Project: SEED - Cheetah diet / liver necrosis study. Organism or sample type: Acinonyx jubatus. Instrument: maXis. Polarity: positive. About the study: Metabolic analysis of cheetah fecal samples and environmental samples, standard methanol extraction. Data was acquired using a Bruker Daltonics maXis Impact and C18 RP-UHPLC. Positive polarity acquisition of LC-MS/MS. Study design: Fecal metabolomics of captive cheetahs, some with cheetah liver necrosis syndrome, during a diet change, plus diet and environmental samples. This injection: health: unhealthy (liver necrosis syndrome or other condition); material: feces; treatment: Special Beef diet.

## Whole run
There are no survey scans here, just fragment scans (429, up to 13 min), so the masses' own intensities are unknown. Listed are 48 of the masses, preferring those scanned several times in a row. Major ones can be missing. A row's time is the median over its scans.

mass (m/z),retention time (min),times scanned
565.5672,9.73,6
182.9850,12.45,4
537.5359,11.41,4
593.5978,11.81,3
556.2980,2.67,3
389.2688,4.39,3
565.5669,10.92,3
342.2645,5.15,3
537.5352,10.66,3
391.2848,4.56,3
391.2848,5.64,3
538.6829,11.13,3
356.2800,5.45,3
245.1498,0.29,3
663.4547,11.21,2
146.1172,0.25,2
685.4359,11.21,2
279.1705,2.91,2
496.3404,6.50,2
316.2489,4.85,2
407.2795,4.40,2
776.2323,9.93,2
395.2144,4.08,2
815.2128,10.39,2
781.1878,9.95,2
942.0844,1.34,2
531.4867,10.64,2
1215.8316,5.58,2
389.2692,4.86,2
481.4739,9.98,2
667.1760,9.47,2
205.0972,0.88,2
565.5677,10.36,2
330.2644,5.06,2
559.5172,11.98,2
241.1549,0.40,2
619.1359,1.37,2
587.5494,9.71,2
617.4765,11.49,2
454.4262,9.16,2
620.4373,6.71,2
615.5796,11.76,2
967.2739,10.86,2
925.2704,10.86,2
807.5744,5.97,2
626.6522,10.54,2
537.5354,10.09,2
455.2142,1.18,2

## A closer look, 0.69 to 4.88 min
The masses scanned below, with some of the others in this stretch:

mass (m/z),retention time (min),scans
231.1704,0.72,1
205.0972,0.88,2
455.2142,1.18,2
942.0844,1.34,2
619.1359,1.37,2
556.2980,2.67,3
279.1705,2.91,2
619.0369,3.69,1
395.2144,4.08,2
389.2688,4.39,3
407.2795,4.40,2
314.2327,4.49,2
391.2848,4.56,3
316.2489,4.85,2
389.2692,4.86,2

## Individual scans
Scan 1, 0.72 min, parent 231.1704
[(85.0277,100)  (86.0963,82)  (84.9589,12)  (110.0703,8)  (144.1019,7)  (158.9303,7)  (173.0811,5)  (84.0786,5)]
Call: Likely formula C11H22N2O3 ([M+H]+, ion C11H23N2O3+). Likely class: Carboxylic acids and derivatives.
Structure candidates for C11H22N2O3 [M+H]+, most likely first:
H-Ile-Val-OH, CCC(C)C(N)C(=O)NC(C(=O)O)C(C)C, p=11%
Leucylvaline, CC(C)CC(N)C(=O)NC(C(=O)O)C(C)C, p=5%
something else, p=84%
Peak formulas, by exact mass:
m/z 85.0277 C4H5O2+
m/z 86.0963 C5H12N+
m/z 144.1019 C7H14NO2+ loss of C4H9NO

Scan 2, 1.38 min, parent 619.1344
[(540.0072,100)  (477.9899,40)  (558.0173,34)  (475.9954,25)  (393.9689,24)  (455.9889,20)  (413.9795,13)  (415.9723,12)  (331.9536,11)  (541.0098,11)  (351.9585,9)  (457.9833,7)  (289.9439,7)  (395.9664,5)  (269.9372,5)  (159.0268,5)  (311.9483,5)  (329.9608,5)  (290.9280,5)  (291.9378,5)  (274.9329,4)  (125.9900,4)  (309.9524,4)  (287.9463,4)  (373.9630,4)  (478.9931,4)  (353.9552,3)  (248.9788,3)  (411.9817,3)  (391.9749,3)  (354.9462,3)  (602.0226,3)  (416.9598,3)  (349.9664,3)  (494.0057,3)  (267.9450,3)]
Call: Best ion formula, uncertain: C22H28N8NaO8S2+. Some main peaks are unassigned, so the spectrum may be mixed.

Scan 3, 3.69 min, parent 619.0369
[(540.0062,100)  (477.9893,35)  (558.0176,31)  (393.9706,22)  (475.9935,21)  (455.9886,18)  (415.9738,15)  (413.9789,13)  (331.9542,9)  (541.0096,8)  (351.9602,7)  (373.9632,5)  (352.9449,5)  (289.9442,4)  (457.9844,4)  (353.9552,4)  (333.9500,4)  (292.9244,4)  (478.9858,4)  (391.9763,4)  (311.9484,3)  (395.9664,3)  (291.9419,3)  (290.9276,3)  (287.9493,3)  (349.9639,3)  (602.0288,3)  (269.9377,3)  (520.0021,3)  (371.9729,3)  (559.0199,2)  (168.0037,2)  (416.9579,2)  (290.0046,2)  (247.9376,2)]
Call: Likely inorganic or metal-containing ion.

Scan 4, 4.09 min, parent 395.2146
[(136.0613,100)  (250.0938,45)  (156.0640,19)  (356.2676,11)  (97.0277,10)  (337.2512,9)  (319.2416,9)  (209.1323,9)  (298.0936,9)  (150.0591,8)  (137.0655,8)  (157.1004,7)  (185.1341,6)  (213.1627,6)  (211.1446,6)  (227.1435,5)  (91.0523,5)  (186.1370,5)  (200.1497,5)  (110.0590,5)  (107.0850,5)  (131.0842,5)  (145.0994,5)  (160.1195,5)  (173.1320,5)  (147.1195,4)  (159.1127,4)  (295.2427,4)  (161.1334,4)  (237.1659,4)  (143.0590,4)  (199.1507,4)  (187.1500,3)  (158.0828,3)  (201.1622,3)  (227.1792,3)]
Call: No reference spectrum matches. No confident formula. Fragments with one fitting formula: 157.1004 C12H13+, 136.0613 C5H6N5+, 107.0850 C8H11+. Possible markers: 136.0613 (protonated adenine).

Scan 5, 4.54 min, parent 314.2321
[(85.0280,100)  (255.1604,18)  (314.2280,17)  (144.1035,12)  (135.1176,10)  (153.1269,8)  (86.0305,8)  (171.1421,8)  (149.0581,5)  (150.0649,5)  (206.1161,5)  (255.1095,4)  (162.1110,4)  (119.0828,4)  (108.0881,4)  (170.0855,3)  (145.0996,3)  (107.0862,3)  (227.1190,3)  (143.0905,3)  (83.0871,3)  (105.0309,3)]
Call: Ion formula C17H32NO4+; adduct and structure open. Likely class: Fatty Acyls. This scan alone may not settle the call.
Peak formulas, by exact mass:
m/z 85.0280 C4H5O2+
m/z 153.1269 C10H17O+

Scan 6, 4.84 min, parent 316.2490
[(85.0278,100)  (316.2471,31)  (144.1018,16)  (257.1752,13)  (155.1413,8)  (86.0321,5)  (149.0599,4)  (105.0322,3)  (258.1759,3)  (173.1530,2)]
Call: acylcarnitine; CAR 10:0; C17H33NO4; [M+H]+. Branching and the place of the chain on the backbone are not determined.
Peak formulas, by exact mass:
m/z 85.0278 C4H5O2+
m/z 144.1018 C7H14NO2+
m/z 257.1752 C14H25O4+ loss of C3H9N
m/z 316.2471 precursor

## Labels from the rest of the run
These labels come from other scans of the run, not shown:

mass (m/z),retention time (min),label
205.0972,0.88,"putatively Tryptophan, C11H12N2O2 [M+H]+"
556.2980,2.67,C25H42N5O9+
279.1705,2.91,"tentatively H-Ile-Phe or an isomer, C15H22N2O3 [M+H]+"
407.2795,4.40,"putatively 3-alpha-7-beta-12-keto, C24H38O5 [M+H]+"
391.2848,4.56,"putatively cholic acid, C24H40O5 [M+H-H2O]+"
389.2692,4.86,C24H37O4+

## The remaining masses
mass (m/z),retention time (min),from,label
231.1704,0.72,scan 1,probably C11H22N2O3 [M+H]+
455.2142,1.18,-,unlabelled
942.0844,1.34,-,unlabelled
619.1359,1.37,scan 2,tentatively C22H28N8NaO8S2+ (the spectrum may be mixed)
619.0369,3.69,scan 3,probably an inorganic or metal-containing ion
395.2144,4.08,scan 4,unlabelled
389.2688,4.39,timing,probably [M+H-H2O]+ of the molecule that gives 407.2795 (putatively 3-alpha-7-beta-12-keto)
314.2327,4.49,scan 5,probably C17H32NO4+
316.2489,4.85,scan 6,"CAR 10:0, C17H33NO4 [M+H]+"

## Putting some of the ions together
- At 4.40 min, 2 masses probably come from one molecule, putatively 3-alpha-7-beta-12-keto (C24H38O5): 407.2795 [M+H]+ and 389.2688 [M+H-H2O]+.